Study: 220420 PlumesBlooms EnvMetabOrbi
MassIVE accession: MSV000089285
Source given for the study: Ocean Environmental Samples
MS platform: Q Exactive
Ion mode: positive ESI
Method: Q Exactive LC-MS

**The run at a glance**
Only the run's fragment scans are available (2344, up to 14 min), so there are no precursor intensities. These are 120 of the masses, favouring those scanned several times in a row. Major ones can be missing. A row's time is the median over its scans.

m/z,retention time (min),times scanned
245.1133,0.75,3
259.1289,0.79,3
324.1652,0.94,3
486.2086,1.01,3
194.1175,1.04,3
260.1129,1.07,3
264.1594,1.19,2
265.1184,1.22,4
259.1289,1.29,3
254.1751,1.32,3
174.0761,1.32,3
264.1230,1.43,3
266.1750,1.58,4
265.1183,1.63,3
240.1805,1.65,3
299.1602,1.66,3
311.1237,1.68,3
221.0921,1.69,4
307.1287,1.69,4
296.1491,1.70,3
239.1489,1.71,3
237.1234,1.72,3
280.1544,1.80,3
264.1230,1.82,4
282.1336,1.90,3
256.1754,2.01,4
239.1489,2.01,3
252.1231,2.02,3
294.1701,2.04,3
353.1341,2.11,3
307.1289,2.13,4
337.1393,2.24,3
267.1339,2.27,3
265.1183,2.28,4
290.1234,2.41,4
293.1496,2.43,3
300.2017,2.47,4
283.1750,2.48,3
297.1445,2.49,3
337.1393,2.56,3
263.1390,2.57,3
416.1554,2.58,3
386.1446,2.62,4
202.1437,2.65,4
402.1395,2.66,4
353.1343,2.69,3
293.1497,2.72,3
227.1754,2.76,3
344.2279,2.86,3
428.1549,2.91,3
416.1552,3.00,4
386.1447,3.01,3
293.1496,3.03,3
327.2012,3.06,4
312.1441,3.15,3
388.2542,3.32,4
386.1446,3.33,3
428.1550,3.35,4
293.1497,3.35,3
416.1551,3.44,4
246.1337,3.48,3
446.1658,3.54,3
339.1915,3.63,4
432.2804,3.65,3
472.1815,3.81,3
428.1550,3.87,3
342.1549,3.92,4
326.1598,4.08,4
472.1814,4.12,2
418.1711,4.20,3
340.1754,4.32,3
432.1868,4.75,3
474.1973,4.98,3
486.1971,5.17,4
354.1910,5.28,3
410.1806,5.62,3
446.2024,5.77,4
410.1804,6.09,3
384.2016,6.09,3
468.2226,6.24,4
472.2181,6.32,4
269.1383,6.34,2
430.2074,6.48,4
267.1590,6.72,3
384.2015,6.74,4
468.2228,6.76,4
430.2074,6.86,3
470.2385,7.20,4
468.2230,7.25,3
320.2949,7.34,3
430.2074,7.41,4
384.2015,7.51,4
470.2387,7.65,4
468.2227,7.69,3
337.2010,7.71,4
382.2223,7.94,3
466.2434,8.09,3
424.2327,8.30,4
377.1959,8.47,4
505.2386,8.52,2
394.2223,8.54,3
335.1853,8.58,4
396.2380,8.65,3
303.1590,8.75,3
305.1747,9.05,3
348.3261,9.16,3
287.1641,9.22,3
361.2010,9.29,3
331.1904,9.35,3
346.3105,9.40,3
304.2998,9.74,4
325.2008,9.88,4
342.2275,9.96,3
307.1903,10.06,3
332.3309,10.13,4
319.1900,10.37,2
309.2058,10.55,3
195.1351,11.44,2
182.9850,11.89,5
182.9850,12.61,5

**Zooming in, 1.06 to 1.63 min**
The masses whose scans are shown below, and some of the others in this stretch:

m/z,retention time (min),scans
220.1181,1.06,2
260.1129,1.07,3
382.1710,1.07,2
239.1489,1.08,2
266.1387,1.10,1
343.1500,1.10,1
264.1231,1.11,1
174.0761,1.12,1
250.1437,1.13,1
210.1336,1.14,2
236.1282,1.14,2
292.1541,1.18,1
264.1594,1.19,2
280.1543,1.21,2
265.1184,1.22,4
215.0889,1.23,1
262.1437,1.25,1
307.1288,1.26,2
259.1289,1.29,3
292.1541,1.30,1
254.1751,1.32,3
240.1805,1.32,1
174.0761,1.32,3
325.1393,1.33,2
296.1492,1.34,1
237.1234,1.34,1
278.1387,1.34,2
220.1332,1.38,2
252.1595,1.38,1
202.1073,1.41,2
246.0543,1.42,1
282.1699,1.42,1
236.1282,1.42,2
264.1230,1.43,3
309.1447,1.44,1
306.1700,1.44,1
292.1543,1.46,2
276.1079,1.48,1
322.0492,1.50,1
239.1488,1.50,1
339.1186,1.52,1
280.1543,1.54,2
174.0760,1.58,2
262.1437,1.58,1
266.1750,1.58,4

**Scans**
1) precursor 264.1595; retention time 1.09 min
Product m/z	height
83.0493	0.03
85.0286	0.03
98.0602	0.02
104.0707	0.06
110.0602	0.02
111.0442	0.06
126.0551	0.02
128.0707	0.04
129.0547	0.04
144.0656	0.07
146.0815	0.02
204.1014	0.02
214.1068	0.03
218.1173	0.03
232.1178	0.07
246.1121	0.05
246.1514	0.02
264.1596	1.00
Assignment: The ion is C15H22NO3+. Estimated probability 1.00.
Assigned peaks:
- 264.1596 = C15H22NO3+ precursor
- 218.1173 = C13H16NO2+ loss of C2H6O
- 204.1014 = C12H14NO2+ loss of C3H8O
- 146.0815 = C6H12NO3+ loss of C9H10
- 144.0656 = C6H10NO3+ loss of C9H12
- 129.0547 = C6H9O3+ loss of C9H13N
- 128.0707 = C6H10NO2+ loss of C9H12O
- 126.0551 = C6H8NO2+ loss of C9H14O
- 111.0442 = C6H7O2+ loss of C9H15NO
- 110.0602 = C6H8NO+ loss of C9H14O2
- 104.0707 = C4H10NO2+ loss of C11H12O
- 98.0602 = C5H8NO+ loss of C10H14O2
- 85.0286 = C4H5O2+ loss of C11H17NO
- 83.0493 = C5H7O+ loss of C10H15NO2

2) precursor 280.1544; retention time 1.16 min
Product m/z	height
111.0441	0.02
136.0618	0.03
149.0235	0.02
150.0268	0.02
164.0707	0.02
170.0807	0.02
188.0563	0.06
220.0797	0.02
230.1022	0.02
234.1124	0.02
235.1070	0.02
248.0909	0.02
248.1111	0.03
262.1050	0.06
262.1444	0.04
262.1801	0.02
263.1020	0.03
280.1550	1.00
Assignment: Tentative composition C15H22NO4+.

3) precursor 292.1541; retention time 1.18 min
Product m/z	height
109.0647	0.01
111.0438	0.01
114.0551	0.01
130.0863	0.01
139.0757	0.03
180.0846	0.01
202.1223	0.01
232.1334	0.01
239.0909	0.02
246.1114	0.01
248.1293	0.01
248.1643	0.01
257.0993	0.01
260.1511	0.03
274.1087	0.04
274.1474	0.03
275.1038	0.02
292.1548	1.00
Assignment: Tentative composition C16H22NO4+. Estimated probability 0.78.
Assigned peaks:
- 292.1548 = C16H22NO4+ precursor
- 248.1643 = C15H22NO2+ loss of CO2
- 232.1334 = C14H18NO2+ loss of C2H4O2
- 202.1223 = C13H16NO+ loss of C3H6O3
- 139.0757 = C8H11O2+ loss of C8H11NO2
- 130.0863 = C6H12NO2+ loss of C10H10O2
- 114.0551 = C5H8NO2+ loss of C11H14O2
- 111.0438 = C6H7O2+ loss of C10H15NO2
- 109.0647 = C7H9O+ loss of C9H13NO3

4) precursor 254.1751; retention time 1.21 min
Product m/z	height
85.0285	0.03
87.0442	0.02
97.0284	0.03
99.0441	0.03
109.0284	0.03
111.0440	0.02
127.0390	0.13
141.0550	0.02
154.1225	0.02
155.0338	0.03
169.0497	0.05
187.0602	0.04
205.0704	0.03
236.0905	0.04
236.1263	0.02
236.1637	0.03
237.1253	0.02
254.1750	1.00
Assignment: Mass differences fit H2O to 236.1637. Low-mass fragments fit 154.1225 C9H16NO+, 141.0550 C7H9O3+, 127.0390 C6H7O3+, 111.0440 C6H7O2+, 109.0284 C6H5O2+, 99.0441 C5H7O2+, 97.0284 C5H5O2+, 87.0442 C4H7O2+, 85.0285 C4H5O2+.

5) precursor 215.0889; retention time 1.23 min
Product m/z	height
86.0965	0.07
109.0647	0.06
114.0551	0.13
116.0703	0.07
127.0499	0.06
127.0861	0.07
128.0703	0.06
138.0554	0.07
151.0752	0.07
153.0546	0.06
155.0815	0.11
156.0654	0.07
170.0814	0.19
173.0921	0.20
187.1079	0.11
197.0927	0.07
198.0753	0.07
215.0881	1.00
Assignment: Low-mass fragments fit 173.0921 C7H13N2O3+, 170.0814 C8H12NO3+, 156.0654 C7H10NO3+, 155.0815 C7H11N2O2+, 138.0554 C7H8NO2+.

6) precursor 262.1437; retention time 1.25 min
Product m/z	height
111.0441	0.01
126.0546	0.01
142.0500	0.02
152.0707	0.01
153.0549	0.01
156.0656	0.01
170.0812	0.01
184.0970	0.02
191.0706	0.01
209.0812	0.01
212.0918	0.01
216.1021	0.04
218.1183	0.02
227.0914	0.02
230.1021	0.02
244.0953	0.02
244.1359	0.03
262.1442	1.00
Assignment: Tentative composition C15H20NO3+. Estimated probability 0.90.
Assigned peaks:
- 262.1442 = C15H20NO3+ precursor
- 218.1183 = C13H16NO2+ loss of C2H4O
- 216.1021 = C13H14NO2+ loss of C2H6O
- 191.0706 = C11H11O3+ loss of C4H9N
- 184.0970 = C9H14NO3+ loss of C6H6
- 170.0812 = C8H12NO3+ loss of C7H8
- 156.0656 = C7H10NO3+ loss of C8H10
- 153.0549 = C8H9O3+ loss of C7H11N
- 152.0707 = C8H10NO2+ loss of C7H10O
- 142.0500 = C6H8NO3+ loss of C9H12
- 126.0546 = C6H8NO2+ loss of C9H12O
- 111.0441 = C6H7O2+ loss of C9H13NO

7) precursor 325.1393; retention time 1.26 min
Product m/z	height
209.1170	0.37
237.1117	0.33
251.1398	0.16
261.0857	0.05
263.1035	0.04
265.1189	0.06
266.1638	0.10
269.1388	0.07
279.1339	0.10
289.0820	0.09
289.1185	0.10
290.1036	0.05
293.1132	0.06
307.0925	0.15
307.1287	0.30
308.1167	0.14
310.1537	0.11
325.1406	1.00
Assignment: C15H21N2O6+; most likely C15H20N2O6 as [M+H]+. No structure assigned. A better scan would help confirm this. Estimated probability 0.71.
Assigned peaks:
- 325.1406 = C15H21N2O6+ precursor
- 307.1287 = C15H19N2O5+ loss of H2O
- 293.1132 = C14H17N2O5+ loss of CH4O
- 289.1185 = C15H17N2O4+ loss of 2 H2O
- 279.1339 = C14H19N2O4+ loss of CH2O2
- 269.1388 = C14H21O5+ loss of CN2O
- 265.1189 = C13H17N2O4+ loss of C2H4O2
- 263.1035 = C13H15N2O4+ loss of C2H6O2
- 251.1398 = C13H19N2O3+ loss of C2H2O3
- 237.1117 = C13H17O4+ loss of C2H4N2O2
- 209.1170 = C12H17O3+ loss of C3H4N2O3

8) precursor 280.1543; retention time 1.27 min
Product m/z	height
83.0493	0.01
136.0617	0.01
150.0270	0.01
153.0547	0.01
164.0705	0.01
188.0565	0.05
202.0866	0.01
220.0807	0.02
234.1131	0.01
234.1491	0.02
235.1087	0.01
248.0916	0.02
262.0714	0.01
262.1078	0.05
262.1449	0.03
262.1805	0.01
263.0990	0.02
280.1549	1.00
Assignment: Tentative composition C15H22NO4+.

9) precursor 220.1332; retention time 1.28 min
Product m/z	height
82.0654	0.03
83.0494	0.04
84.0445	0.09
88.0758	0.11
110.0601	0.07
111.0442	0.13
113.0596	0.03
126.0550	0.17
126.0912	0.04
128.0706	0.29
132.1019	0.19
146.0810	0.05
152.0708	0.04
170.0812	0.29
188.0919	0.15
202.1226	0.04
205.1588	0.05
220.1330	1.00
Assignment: C13H18NO2+; most likely C13H17NO2 as [M+H]+. No structure assigned. Estimated probability 0.77.
Assigned peaks:
- 220.1330 = C13H18NO2+ precursor
- 202.1226 = C13H16NO+ loss of H2O
- 152.0708 = C8H10NO2+ loss of C5H8
- 132.1019 = C6H14NO2+ loss of C7H4
- 128.0706 = C6H10NO2+ loss of C7H8
- 126.0912 = C7H12NO+ loss of C6H6O
- 126.0550 = C6H8NO2+ loss of C7H10
- 113.0596 = C6H9O2+ loss of C7H9N
- 111.0442 = C6H7O2+ loss of C7H11N
- 110.0601 = C6H8NO+ loss of C7H10O
- 88.0758 = C4H10NO+ loss of C9H8O
- 84.0445 = C4H6NO+ loss of C9H12O
- 83.0494 = C5H7O+ loss of C8H11NO
- 82.0654 = C5H8N+ loss of C8H10O2

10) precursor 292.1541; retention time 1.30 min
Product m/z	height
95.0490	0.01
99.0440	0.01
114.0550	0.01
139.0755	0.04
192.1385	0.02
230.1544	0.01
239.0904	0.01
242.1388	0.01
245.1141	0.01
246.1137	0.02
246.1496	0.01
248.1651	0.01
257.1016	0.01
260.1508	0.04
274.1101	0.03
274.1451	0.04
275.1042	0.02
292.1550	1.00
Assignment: Tentative composition C16H22NO4+. Estimated probability 0.81.
Assigned peaks:
- 292.1550 = C16H22NO4+ precursor
- 248.1651 = C15H22NO2+ loss of CO2
- 246.1496 = C15H20NO2+ loss of CH2O2
- 242.1388 = C12H20NO4+ loss of C4H2
- 230.1544 = C15H20NO+ loss of CH2O3
- 192.1385 = C12H18NO+ loss of C4H4O3
- 139.0755 = C8H11O2+ loss of C8H11NO2
- 114.0550 = C5H8NO2+ loss of C11H14O2
- 99.0440 = C5H7O2+ loss of C11H15NO2
- 95.0490 = C6H7O+ loss of C10H15NO3

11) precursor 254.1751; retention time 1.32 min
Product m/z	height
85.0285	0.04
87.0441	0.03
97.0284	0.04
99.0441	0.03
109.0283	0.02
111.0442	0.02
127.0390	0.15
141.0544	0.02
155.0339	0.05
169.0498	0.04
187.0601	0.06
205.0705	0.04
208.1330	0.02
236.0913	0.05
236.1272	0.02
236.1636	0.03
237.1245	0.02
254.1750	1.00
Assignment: Tentative composition C14H24NO3+. Estimated probability 0.65.
Assigned peaks:
- 254.1750 = C14H24NO3+ precursor
- 236.1636 = C14H22NO2+ loss of H2O
- 208.1330 = C12H18NO2+ loss of C2H6O
- 141.0544 = C7H9O3+ loss of C7H15N
- 127.0390 = C6H7O3+ loss of C8H17N
- 111.0442 = C6H7O2+ loss of C8H17NO
- 109.0283 = C6H5O2+ loss of C8H19NO
- 99.0441 = C5H7O2+ loss of C9H17NO
- 97.0284 = C5H5O2+ loss of C9H19NO
- 87.0441 = C4H7O2+ loss of C10H17NO
- 85.0285 = C4H5O2+ loss of C10H19NO

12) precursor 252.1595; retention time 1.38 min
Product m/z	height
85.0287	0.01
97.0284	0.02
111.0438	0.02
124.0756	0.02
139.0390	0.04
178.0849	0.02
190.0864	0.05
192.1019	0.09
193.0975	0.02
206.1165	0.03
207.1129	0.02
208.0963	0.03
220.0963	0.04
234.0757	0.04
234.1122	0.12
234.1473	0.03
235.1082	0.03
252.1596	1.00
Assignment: Tentative composition C14H22NO3+.

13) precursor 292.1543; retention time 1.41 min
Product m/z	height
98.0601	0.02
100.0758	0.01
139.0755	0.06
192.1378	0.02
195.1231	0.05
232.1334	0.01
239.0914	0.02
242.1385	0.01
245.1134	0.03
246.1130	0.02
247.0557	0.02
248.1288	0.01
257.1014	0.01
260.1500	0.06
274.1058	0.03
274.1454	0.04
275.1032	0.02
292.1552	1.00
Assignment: Tentative composition C16H22NO4+. Estimated probability 0.82.
Assigned peaks:
- 292.1552 = C16H22NO4+ precursor
- 248.1288 = C14H18NO3+ loss of C2H4O
- 246.1130 = C14H16NO3+ loss of C2H6O
- 242.1385 = C12H20NO4+ loss of C4H2
- 232.1334 = C14H18NO2+ loss of C2H4O2
- 192.1378 = C12H18NO+ loss of C4H4O3
- 139.0755 = C8H11O2+ loss of C8H11NO2
- 100.0758 = C5H10NO+ loss of C11H12O3
- 98.0601 = C5H8NO+ loss of C11H14O3

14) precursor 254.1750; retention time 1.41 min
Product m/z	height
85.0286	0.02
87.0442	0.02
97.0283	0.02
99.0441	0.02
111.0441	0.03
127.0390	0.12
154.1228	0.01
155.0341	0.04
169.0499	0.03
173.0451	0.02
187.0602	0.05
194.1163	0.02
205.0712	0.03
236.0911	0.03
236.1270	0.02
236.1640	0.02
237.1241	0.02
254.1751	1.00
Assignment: Tentative composition C14H24NO3+. Estimated probability 0.65.
Assigned peaks:
- 254.1751 = C14H24NO3+ precursor
- 236.1640 = C14H22NO2+ loss of H2O
- 154.1228 = C9H16NO+ loss of C5H8O2
- 127.0390 = C6H7O3+ loss of C8H17N
- 111.0441 = C6H7O2+ loss of C8H17NO
- 99.0441 = C5H7O2+ loss of C9H17NO
- 97.0283 = C5H5O2+ loss of C9H19NO
- 87.0442 = C4H7O2+ loss of C10H17NO
- 85.0286 = C4H5O2+ loss of C10H19NO

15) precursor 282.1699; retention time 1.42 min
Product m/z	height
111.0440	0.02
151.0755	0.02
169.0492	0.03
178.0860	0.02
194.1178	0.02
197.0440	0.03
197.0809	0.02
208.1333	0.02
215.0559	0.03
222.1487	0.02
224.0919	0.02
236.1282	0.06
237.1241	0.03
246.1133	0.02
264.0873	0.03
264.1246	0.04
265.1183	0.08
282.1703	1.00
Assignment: C15H24NO4+; most likely C15H23NO4 as [M+H]+. No structure assigned. Estimated probability 0.76.
Assigned peaks:
- 282.1703 = C15H24NO4+ precursor
- 236.1282 = C13H18NO3+ loss of C2H6O
- 224.0919 = C11H14NO4+ loss of C4H10
- 222.1487 = C13H20NO2+ loss of C2H4O2
- 208.1333 = C12H18NO2+ loss of C3H6O2
- 197.0809 = C10H13O4+ loss of C5H11N
- 194.1178 = C11H16NO2+ loss of C4H8O2
- 178.0860 = C10H12NO2+ loss of C5H12O2
- 169.0492 = C8H9O4+ loss of C7H15N
- 151.0755 = C9H11O2+ loss of C6H13NO2
- 111.0440 = C6H7O2+ loss of C9H17NO2

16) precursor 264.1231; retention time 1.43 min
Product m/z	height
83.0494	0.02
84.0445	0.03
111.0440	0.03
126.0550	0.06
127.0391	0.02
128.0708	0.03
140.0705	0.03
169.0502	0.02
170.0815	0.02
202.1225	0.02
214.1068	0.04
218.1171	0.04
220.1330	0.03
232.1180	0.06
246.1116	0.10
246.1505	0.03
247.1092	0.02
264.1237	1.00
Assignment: Tentative composition C14H18NO4+. Estimated probability 0.88.
Assigned peaks:
- 264.1237 = C14H18NO4+ precursor
- 246.1116 = C14H16NO3+ loss of H2O
- 220.1330 = C13H18NO2+ loss of CO2
- 218.1171 = C13H16NO2+ loss of CH2O2
- 214.1068 = C10H16NO4+ loss of C4H2
- 202.1225 = C13H16NO+ loss of CH2O3
- 170.0815 = C8H12NO3+ loss of C6H6O
- 169.0502 = C8H9O4+ loss of C6H9N
- 140.0705 = C7H10NO2+ loss of C7H8O2
- 128.0708 = C6H10NO2+ loss of C8H8O2
- 127.0391 = C6H7O3+ loss of C8H11NO
- 126.0550 = C6H8NO2+ loss of C8H10O2
- 111.0440 = C6H7O2+ loss of C8H11NO2
- 84.0445 = C4H6NO+ loss of C10H12O3
- 83.0494 = C5H7O+ loss of C9H11NO3

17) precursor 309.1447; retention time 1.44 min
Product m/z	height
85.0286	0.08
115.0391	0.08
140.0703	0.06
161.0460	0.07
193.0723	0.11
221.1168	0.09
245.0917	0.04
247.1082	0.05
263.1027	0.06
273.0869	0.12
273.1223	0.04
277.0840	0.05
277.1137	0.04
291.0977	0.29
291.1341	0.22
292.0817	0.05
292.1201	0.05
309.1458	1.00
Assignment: Tentative composition C15H21N2O5+.

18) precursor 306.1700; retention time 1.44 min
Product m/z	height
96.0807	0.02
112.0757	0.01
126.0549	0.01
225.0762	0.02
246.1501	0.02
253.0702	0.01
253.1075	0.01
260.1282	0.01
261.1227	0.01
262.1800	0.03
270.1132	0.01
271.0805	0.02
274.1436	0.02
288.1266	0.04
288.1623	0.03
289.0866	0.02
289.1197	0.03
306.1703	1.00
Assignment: Tentative composition C17H24NO4+. Estimated probability 0.57.
Assigned peaks:
- 306.1703 = C17H24NO4+ precursor
- 274.1436 = C16H20NO3+ loss of CH4O
- 262.1800 = C16H24NO2+ loss of CO2
- 260.1282 = C15H18NO3+ loss of C2H6O
- 126.0549 = C6H8NO2+ loss of C11H16O2
- 112.0757 = C6H10NO+ loss of C11H14O3
- 96.0807 = C6H10N+

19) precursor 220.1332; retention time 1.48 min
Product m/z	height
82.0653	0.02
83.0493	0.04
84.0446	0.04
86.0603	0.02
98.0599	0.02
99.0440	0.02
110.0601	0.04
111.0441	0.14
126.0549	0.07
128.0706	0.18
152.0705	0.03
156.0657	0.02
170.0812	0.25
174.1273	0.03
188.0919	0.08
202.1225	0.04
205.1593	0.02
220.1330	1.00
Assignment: C13H18NO2+; most likely C13H17NO2 as [M+H]+. No structure assigned. Estimated probability 0.79.
Assigned peaks:
- 220.1330 = C13H18NO2+ precursor
- 202.1225 = C13H16NO+ loss of H2O
- 174.1273 = C12H16N+ loss of CH2O2
- 152.0705 = C8H10NO2+ loss of C5H8
- 128.0706 = C6H10NO2+ loss of C7H8
- 126.0549 = C6H8NO2+ loss of C7H10
- 111.0441 = C6H7O2+ loss of C7H11N
- 110.0601 = C6H8NO+ loss of C7H10O
- 99.0440 = C5H7O2+ loss of C8H11N
- 98.0599 = C5H8NO+ loss of C8H10O
- 86.0603 = C4H8NO+ loss of C9H10O
- 84.0446 = C4H6NO+ loss of C9H12O
- 83.0493 = C5H7O+ loss of C8H11NO
- 82.0653 = C5H8N+ loss of C8H10O2

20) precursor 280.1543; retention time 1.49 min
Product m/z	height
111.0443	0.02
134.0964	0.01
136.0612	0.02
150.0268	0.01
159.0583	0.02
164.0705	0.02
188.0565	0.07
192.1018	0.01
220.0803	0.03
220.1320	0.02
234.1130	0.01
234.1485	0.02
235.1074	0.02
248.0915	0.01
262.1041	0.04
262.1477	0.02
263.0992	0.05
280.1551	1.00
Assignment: The ion is C15H22NO4+. A better scan would help confirm this.

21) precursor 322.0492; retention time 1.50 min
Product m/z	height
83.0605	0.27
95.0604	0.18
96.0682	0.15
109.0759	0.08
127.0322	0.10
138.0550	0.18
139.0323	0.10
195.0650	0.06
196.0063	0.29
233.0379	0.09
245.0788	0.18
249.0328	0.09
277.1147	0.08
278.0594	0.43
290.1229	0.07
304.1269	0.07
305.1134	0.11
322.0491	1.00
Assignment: Mass differences fit CO2 to 278.0594. Formula candidates: C13H12N3O5S+ 0.83. If right, neutral C13H11N3O5S, [M+H]+. Assuming C13H12N3O5S+: assigned ions: 278.0594 C12H12N3O3S+, 249.0328 C11H9N2O3S+, 233.0379 C11H9N2O2S+, 196.0063 C8H6NO3S+, 195.0650 C10H11O4+, 139.0323 C6H7N2S+, 138.0550 C7H8NO2+, 127.0322 C5H7N2S+, 95.0604 C5H7N2+, 83.0605 C4H7N2+.

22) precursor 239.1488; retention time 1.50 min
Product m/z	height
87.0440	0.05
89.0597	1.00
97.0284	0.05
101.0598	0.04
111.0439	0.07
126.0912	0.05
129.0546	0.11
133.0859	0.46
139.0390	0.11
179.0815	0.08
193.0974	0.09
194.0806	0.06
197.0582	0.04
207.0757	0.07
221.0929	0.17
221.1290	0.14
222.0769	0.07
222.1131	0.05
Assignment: Low-mass fragments fit 133.0859 C6H13O3+, 89.0597 C4H9O2+. Often a marker: 133.0859 (polyethylene glycol unit), 89.0597 (polyethylene glycol unit); isomers are possible. Formula candidates: C10H23O6+ 0.44.

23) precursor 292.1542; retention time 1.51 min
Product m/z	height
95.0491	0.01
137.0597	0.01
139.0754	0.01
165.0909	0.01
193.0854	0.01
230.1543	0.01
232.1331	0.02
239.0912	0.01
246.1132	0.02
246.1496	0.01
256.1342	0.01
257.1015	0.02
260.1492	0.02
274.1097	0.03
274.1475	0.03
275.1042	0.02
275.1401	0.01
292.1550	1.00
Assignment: C16H22NO4+; most likely C16H21NO4 as [M+H]+. No structure assigned. Estimated probability 0.71.
Assigned peaks:
- 292.1550 = C16H22NO4+ precursor
- 256.1342 = C16H18NO2+ loss of 2 H2O
- 246.1496 = C15H20NO2+ loss of CH2O2
- 246.1132 = C14H16NO3+ loss of C2H6O
- 232.1331 = C14H18NO2+ loss of C2H4O2
- 230.1543 = C15H20NO+ loss of CH2O3
- 193.0854 = C11H13O3+ loss of C5H9NO
- 165.0909 = C10H13O2+ loss of C6H9NO2
- 139.0754 = C8H11O2+ loss of C8H11NO2
- 137.0597 = C8H9O2+ loss of C8H13NO2
- 95.0491 = C6H7O+ loss of C10H15NO3

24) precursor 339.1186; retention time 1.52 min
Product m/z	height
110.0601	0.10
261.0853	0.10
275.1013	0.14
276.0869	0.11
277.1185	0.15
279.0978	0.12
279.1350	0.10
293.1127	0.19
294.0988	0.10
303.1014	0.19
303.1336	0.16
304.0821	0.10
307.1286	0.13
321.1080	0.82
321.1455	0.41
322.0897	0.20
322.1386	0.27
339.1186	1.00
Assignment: C15H19N2O7+; most likely C15H18N2O7 as [M+H]+. No structure assigned. Estimated probability 0.85.
Assigned peaks:
- 339.1186 = C15H19N2O7+ precursor
- 321.1080 = C15H17N2O6+ loss of H2O
- 304.0821 = C15H14NO6+ loss of H2O + NH3
- 293.1127 = C14H17N2O5+ loss of CH2O2
- 279.0978 = C13H15N2O5+ loss of C2H4O2
- 277.1185 = C14H17N2O4+ loss of CH2O3
- 276.0869 = C14H14NO5+ loss of CH5NO2
- 261.0853 = C10H15NO7+•
- 110.0601 = C6H8NO+

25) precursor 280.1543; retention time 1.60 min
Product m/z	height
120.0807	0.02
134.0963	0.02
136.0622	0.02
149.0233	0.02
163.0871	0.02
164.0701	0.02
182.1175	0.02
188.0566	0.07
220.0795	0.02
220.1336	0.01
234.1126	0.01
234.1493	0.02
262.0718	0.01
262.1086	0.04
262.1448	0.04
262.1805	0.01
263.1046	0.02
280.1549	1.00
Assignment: The ion is C15H22NO4+. A better scan would help confirm this.

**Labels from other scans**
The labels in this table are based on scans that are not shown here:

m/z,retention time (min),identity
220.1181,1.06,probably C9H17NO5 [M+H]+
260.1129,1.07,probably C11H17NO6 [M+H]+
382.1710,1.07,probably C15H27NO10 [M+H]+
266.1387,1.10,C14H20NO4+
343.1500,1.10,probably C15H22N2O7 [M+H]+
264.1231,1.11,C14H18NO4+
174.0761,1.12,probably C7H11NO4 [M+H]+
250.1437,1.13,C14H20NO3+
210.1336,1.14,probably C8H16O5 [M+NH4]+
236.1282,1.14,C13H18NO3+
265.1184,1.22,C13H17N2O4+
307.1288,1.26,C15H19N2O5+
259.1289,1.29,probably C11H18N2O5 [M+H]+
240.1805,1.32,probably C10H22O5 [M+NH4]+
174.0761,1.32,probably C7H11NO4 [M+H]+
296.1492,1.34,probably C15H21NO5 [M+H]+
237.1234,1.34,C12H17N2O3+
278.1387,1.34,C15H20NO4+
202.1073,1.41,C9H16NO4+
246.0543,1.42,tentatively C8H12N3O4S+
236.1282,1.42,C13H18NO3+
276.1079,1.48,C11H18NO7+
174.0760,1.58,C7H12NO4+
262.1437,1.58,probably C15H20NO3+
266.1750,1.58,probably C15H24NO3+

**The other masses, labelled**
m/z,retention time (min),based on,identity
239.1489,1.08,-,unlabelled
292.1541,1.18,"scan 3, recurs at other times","tentatively C16H22NO4+ (perhaps background, or a peak's tail)"
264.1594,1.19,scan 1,C15H22NO3+
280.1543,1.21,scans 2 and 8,tentatively C15H22NO4+
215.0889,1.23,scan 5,unlabelled
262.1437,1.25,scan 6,tentatively C15H20NO3+
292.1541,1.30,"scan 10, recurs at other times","tentatively C16H22NO4+ (perhaps background, or a peak's tail)"
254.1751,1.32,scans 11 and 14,tentatively C14H24NO3+
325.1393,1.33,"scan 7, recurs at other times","probably C15H20N2O6 [M+H]+ (perhaps background, or a peak's tail)"
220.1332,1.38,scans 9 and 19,probably C13H17NO2 [M+H]+
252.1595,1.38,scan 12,tentatively C14H22NO3+
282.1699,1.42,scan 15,probably C15H23NO4 [M+H]+
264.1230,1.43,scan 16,tentatively C14H18NO4+
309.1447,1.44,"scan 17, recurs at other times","tentatively C15H21N2O5+ (perhaps background, or a peak's tail)"
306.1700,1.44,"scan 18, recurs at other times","tentatively C17H24NO4+ (perhaps background, or a peak's tail)"
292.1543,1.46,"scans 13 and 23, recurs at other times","probably C16H21NO4 [M+H]+ (perhaps background, or a peak's tail)"
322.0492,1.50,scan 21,unlabelled
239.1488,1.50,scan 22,unlabelled
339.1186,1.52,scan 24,probably C15H18N2O7 [M+H]+
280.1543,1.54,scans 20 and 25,probably C15H22NO4+